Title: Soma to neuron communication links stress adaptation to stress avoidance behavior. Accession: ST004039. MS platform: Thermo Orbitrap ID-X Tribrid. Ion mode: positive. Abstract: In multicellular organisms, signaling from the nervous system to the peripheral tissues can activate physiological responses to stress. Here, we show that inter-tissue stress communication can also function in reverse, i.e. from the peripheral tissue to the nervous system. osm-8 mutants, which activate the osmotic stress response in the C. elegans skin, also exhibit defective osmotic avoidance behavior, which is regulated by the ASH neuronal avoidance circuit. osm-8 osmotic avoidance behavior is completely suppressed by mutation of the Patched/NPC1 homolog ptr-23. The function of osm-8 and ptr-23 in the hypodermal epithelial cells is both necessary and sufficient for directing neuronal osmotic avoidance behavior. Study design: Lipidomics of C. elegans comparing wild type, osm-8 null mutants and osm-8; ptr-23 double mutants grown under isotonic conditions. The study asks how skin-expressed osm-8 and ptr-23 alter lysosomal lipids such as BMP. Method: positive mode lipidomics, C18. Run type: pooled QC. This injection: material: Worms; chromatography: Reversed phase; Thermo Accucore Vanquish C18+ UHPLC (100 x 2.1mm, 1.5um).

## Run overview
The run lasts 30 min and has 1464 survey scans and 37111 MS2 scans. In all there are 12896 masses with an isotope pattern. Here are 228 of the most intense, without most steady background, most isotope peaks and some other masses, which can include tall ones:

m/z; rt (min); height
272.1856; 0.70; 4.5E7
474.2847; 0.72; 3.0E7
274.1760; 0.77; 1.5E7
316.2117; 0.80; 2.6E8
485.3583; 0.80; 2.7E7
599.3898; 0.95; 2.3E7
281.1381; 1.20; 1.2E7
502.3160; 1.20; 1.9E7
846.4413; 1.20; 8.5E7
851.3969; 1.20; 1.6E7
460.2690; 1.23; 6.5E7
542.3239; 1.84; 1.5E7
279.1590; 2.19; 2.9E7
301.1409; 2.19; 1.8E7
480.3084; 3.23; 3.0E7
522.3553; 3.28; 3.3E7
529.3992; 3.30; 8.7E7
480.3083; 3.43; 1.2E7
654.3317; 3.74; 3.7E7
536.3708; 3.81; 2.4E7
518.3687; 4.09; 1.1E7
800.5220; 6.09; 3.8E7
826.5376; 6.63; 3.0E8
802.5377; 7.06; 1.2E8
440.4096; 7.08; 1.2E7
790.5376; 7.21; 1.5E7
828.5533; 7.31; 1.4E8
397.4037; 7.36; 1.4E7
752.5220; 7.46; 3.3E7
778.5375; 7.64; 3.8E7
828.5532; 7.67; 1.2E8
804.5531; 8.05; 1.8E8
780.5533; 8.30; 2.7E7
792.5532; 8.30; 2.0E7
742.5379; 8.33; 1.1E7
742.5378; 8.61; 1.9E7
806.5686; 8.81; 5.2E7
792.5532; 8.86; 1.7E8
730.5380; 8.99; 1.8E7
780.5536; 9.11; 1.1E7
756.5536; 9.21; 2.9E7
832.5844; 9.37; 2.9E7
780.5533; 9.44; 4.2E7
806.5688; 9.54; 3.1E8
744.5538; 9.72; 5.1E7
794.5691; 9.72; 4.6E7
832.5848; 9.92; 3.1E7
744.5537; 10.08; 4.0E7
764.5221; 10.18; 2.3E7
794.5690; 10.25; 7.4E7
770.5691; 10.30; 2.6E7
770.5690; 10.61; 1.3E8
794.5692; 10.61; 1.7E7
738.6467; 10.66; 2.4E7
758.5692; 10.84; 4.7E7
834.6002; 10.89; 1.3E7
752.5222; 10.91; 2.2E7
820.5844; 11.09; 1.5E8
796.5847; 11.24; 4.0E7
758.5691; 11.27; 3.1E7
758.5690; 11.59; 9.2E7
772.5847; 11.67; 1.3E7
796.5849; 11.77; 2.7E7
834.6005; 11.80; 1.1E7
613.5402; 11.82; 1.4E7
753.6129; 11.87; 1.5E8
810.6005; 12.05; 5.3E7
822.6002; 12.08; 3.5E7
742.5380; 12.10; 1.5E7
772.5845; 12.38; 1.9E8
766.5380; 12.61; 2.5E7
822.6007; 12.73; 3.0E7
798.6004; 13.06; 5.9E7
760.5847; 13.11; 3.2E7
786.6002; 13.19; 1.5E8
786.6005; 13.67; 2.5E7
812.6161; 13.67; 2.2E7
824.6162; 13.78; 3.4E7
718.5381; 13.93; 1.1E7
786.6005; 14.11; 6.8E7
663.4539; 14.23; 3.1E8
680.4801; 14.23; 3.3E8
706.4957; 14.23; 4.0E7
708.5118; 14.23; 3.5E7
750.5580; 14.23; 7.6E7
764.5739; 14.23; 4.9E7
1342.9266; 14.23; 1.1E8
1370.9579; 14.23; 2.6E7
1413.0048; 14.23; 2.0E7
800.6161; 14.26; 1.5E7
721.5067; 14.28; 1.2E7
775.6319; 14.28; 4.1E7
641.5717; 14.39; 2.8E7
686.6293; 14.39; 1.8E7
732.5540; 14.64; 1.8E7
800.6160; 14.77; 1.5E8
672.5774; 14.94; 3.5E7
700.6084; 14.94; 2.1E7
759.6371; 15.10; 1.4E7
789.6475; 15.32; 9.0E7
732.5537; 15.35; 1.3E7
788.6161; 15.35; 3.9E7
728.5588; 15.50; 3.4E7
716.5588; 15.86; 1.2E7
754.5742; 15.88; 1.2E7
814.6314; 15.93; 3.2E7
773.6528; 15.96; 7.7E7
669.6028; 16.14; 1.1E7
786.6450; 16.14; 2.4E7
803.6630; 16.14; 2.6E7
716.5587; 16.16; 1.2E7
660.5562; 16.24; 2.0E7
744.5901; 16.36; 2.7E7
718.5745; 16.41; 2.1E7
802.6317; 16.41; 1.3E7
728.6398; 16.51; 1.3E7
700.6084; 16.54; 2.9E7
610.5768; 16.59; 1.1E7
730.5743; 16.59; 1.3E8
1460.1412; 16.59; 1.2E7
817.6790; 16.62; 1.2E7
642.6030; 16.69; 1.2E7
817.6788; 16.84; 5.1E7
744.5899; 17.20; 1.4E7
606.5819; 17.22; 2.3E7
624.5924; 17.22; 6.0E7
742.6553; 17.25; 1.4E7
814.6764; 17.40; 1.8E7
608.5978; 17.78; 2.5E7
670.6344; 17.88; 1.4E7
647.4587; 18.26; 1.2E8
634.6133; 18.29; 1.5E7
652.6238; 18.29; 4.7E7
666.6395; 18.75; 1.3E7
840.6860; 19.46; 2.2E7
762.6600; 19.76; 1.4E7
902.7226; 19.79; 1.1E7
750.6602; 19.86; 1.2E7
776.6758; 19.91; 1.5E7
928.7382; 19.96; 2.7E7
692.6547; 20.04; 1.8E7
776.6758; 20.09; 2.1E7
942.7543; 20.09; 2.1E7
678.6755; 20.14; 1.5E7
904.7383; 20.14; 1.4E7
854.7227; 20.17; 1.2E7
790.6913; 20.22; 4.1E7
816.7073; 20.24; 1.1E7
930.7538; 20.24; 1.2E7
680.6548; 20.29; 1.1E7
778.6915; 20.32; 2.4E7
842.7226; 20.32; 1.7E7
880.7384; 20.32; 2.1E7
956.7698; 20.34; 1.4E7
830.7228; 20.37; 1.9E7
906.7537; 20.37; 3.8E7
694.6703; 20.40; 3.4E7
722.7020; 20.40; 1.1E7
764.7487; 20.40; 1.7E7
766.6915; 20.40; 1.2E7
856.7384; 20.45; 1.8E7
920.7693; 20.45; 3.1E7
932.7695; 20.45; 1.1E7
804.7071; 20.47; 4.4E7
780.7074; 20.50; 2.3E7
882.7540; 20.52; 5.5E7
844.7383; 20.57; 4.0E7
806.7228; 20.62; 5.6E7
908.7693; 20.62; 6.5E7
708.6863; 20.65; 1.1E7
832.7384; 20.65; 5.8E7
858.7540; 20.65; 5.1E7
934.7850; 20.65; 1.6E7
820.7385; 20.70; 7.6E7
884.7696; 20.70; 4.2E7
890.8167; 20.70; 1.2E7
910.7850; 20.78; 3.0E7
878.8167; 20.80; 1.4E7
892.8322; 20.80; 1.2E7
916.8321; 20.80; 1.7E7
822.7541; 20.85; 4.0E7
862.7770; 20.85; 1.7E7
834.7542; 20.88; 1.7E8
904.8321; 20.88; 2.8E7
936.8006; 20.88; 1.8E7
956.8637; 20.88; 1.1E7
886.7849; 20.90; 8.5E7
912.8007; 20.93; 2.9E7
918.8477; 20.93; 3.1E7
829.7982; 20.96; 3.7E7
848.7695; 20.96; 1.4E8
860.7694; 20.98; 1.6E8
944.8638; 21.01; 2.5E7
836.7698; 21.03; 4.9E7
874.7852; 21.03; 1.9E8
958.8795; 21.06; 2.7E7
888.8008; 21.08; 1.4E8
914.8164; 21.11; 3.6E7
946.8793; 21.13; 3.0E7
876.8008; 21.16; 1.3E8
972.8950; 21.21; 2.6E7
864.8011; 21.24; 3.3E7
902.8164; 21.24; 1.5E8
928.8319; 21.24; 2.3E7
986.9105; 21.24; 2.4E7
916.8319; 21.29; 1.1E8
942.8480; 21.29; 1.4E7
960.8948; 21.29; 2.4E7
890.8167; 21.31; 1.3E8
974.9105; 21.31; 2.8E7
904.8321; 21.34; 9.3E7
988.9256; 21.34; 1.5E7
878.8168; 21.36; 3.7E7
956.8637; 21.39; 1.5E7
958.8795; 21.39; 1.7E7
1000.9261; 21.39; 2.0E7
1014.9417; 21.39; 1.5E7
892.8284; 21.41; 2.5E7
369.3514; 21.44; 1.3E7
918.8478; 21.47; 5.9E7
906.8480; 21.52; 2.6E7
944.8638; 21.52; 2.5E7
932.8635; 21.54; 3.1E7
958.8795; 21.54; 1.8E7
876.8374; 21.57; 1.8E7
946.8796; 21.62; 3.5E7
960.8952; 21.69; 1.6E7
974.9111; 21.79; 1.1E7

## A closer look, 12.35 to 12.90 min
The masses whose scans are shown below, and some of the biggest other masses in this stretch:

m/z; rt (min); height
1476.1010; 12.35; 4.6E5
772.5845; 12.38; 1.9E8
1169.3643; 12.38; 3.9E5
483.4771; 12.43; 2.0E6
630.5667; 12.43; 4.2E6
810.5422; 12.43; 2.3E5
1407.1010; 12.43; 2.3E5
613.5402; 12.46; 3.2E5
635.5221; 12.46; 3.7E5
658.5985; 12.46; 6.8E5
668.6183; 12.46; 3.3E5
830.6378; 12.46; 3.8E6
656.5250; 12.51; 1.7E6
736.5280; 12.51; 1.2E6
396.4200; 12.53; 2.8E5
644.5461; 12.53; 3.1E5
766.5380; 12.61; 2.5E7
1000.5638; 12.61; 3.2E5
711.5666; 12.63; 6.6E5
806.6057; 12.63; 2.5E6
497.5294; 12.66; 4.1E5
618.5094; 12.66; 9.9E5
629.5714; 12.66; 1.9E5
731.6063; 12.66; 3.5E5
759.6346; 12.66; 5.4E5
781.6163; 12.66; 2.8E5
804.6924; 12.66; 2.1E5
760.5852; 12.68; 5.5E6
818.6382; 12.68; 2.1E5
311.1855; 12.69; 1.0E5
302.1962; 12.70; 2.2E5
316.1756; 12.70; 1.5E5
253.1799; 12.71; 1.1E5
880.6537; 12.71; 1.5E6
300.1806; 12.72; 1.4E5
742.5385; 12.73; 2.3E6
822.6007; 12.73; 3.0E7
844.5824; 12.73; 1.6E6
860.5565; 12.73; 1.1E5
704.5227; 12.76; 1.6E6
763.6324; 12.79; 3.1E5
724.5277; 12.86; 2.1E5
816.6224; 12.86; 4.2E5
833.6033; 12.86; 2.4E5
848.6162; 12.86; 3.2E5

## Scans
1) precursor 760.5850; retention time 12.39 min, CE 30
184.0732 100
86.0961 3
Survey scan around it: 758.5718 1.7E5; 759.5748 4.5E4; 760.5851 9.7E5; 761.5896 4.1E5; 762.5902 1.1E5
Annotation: Ion C42H83NO8P+, likely [M+H]+ of C42H82NO8P; structure open. Class: Glycerophospholipids.
Peaks: 184.0732 = C5H15NO4P+

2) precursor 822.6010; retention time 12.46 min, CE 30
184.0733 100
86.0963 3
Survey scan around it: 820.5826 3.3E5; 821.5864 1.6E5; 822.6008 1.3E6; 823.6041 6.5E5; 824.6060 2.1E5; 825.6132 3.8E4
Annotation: Best ion formula, uncertain: C47H85NO8P+.
Peaks: 184.0733 = C5H15NO4P+

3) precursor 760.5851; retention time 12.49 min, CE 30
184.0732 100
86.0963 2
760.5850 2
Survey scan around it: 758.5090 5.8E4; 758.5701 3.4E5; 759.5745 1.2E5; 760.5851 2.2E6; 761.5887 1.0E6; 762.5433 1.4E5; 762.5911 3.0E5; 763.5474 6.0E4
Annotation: Ion C42H83NO8P+, likely [M+H]+ of C42H82NO8P; structure open. Class: Glycerophospholipids.
Peaks: 184.0732 = C5H15NO4P+; 760.5850 = C42H83NO8P+ (precursor)

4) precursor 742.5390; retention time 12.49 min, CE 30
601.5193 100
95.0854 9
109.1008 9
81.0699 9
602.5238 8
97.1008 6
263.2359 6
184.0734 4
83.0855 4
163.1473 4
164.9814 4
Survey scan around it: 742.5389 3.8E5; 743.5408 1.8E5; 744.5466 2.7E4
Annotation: Fragments are those of a phosphatidylethanolamine. Mass fits PE 36:3, C41H76NO8P, as [M+H]+. Sum composition; the individual chains are not resolved.
Peaks: 81.0699 = C6H9+; 83.0855 = C6H11+; 95.0854 = C7H11+; 97.1008 = C7H13+; 109.1008 = C8H13+; 263.2359 = C18H31O+; 601.5193 = C39H69O4+

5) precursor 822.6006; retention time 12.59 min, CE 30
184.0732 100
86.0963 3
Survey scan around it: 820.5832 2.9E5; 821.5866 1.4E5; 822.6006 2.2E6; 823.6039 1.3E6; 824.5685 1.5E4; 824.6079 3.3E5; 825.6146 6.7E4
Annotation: Best ion formula, uncertain: C47H85NO8P+.
Peaks: 184.0732 = C5H15NO4P+

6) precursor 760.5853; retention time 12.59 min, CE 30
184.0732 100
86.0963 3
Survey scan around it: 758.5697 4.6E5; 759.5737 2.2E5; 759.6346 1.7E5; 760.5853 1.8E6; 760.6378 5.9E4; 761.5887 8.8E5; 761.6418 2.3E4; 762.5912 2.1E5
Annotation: Ion C42H83NO8P+, likely [M+H]+ of C42H82NO8P; structure open. Class: Glycerophospholipids.
Peaks: 184.0732 = C5H15NO4P+

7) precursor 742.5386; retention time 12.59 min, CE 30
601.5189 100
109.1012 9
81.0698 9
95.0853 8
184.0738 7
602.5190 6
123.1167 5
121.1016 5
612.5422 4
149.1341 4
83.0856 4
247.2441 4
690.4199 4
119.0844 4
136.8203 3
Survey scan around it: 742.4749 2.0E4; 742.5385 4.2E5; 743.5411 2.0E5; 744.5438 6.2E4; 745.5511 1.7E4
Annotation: Ion formula C41H77NO8P+; adduct and structure open. Class: Glycerophospholipids.
Peaks: 81.0698 = C6H9+; 83.0856 = C6H11+; 95.0853 = C7H11+; 109.1012 = C8H13+; 121.1016 = C9H13+; 123.1167 = C9H15+; 184.0738 = C5H15NO4P+; 601.5189 = C39H69O4+

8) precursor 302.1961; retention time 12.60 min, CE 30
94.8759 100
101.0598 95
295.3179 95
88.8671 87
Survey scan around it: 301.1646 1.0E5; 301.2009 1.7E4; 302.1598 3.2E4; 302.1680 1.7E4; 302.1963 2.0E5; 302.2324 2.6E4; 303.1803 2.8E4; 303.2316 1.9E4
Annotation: Best ion formula, uncertain: C15H28NO5+. A better scan would help confirm this. Much of the strong signal is not assigned to this ion.

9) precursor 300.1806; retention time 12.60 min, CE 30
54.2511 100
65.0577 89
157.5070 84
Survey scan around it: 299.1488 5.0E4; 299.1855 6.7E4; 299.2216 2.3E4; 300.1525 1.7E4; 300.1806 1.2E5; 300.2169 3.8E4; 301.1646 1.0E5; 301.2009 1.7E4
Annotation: Best ion formula, uncertain: C15H26NO5+. Another ion of the same compound would help confirm this. Much of the strong signal is not assigned to this ion.

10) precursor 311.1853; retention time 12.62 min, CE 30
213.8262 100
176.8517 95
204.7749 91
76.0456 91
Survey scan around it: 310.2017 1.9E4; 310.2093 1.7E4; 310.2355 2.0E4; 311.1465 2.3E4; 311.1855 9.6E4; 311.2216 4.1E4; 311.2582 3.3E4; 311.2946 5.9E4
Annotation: Best ion formula, uncertain: C17H27O5+. Another ion of the same compound would help confirm this. Much of the strong signal is not assigned to this ion. The spectrum may be mixed.

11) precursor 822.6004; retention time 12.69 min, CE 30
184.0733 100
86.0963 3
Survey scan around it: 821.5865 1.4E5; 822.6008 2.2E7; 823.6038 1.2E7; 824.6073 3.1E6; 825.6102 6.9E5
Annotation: Ion C47H85NO8P+, likely [M+H]+ of C47H84NO8P; structure open. Class: Glycerophospholipids.
Peaks: 184.0733 = C5H15NO4P+

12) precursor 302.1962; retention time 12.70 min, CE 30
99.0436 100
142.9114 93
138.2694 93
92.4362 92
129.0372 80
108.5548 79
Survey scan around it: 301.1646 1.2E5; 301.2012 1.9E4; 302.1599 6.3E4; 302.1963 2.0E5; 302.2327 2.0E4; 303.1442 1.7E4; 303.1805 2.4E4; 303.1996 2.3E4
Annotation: Best ion formula, uncertain: C15H28NO5+. Much of the strong signal is not assigned to this ion.

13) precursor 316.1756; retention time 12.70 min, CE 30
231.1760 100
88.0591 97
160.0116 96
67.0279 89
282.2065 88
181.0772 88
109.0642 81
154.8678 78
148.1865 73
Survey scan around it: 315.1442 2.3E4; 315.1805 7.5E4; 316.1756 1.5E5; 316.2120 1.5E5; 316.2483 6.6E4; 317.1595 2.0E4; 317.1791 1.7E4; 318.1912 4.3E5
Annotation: Best ion formula, uncertain: C15H26NO6+. A better scan would help confirm this. Much of the strong signal is not assigned to this ion. The spectrum may be mixed.

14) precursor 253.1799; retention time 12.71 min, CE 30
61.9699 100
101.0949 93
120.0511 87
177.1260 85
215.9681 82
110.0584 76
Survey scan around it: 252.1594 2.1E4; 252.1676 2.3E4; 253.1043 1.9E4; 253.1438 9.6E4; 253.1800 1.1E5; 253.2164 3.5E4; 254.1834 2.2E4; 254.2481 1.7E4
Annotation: Ion formula C15H25O3+; adduct and structure open. A better scan would help confirm this. Much of the strong signal is not assigned to this ion. The spectrum may be mixed.

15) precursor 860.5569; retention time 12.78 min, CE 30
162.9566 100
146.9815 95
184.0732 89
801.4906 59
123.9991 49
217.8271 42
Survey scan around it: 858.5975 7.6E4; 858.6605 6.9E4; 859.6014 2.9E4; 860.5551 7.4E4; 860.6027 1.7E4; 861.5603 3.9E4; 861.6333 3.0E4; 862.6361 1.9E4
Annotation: Comes out with scan 11, and together they fit one molecule, C47H84NO8P, as [M+H]+ there and [M+K]+ here. So this ion is probably C47H84KNO8P+.

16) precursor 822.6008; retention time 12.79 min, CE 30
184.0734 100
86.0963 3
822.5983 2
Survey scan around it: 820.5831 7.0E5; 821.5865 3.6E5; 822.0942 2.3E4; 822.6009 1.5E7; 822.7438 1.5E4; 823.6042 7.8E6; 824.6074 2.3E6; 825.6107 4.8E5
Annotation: Best ion formula, uncertain: C47H85NO8P+.
Peaks: 184.0734 = C5H15NO4P+; 822.5983 = C47H85NO8P+ (precursor)

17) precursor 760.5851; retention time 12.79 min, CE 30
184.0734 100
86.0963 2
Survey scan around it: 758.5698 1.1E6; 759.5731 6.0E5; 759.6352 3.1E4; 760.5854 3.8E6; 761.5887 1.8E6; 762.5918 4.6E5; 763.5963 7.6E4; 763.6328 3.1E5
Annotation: Level 3: PC 34:1 | C42H82NO8P | [M+H]+. Sum composition; the individual chains are not resolved.
Peaks: 184.0734 = C5H15NO4P+

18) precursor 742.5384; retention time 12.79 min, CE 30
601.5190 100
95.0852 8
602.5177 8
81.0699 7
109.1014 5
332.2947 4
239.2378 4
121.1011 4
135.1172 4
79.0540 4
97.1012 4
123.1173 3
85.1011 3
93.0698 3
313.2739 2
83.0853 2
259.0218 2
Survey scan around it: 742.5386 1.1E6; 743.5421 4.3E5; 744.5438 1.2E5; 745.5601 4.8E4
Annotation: phosphatidylethanolamine; PE 36:3; C41H76NO8P; [M+H]+. Only the total of carbons and double bonds is known.
Peaks: 81.0699 = C6H9+; 95.0852 = C7H11+; 109.1014 = C8H13+; 332.2947 = C22H38NO+; 601.5190 = C39H69O4+

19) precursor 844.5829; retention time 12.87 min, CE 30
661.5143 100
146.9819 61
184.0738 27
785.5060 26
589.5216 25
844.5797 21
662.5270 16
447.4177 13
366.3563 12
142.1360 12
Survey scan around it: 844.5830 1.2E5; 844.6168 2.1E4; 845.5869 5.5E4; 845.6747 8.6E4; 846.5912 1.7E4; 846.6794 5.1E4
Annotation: Comes out with scan 11, and the two masses fit one molecule, C47H84NO8P, as [M+H]+ there and [M+Na]+ here. The ion is then C47H84NNaO8P+.
Peaks: 146.9819 = C2H5NaO4P+; 589.5216 = C41H67NO+•; 785.5060 = C44H75NaO8P+ (C3H9N lost); 844.5797 = C47H84NNaO8P+ (precursor)

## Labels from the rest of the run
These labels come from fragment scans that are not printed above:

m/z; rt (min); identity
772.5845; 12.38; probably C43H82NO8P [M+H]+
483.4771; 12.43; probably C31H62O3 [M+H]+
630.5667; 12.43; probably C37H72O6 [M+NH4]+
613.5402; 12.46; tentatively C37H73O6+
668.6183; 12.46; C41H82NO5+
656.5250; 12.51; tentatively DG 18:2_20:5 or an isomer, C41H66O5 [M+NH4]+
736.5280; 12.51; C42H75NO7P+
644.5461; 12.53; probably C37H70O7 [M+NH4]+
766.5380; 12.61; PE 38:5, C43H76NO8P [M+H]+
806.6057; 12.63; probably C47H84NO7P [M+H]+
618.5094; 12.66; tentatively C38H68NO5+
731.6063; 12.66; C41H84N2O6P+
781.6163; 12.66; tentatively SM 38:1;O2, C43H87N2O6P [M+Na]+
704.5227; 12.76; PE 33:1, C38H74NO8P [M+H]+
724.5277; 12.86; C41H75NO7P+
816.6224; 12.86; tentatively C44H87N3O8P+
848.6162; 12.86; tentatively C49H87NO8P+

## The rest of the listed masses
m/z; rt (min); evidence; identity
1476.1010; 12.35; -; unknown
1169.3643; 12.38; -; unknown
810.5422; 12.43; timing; probably [M+K]+ of the molecule that gives 772.5845 (C43H82NO8P)
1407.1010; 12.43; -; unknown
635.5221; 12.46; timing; probably [M+Na]+ of the molecule that gives 630.5667 (C37H72O6)
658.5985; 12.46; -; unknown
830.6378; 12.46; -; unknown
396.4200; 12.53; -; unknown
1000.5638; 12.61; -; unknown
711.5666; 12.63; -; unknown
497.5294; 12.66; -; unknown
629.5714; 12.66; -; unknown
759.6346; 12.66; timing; probably [M+H]+ of the molecule that gives 781.6163 (tentatively SM 38:1;O2)
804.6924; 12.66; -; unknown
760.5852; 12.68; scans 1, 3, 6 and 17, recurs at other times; PC 34:1, C42H82NO8P [M+H]+ (perhaps background, or a peak's tail)
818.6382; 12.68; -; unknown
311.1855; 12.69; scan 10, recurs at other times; tentatively C17H27O5+ (the spectrum may be mixed) (perhaps background, or a peak's tail)
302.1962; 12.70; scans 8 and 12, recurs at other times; tentatively C15H28NO5+ (the spectrum may be mixed) (perhaps background, or a peak's tail)
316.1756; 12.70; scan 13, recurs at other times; tentatively C15H26NO6+ (the spectrum may be mixed) (perhaps background, or a peak's tail)
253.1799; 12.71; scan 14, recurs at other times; probably C15H25O3+ (the spectrum may be mixed) (perhaps background, or a peak's tail)
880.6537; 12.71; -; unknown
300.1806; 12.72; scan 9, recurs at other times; tentatively C15H26NO5+ (the spectrum may be mixed) (perhaps background, or a peak's tail)
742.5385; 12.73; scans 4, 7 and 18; PE 36:3, C41H76NO8P [M+H]+
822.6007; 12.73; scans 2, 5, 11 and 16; probably C47H84NO8P [M+H]+
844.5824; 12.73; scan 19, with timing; probably [M+Na]+ of the molecule that gives 822.6007 (C47H84NO8P)
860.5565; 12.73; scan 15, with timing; probably [M+K]+ of the molecule that gives 822.6007 (C47H84NO8P)
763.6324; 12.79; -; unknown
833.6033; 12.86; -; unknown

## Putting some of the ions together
- At 12.38 min, 2 masses probably come from one molecule, C43H82NO8P: 772.5845 [M+H]+ and 810.5422 [M+K]+.
- At 12.43 min, 2 masses probably come from one molecule, C37H72O6: 630.5667 [M+NH4]+ and 635.5221 [M+Na]+.
- At 12.66 min, 2 masses probably come from one molecule, tentatively SM 38:1;O2 (C43H87N2O6P): 781.6163 [M+Na]+ and 759.6346 [M+H]+.
- At 12.73 min, 3 masses probably come from one molecule, C47H84NO8P: 822.6007 [M+H]+, 844.5824 [M+Na]+ and 860.5565 [M+K]+.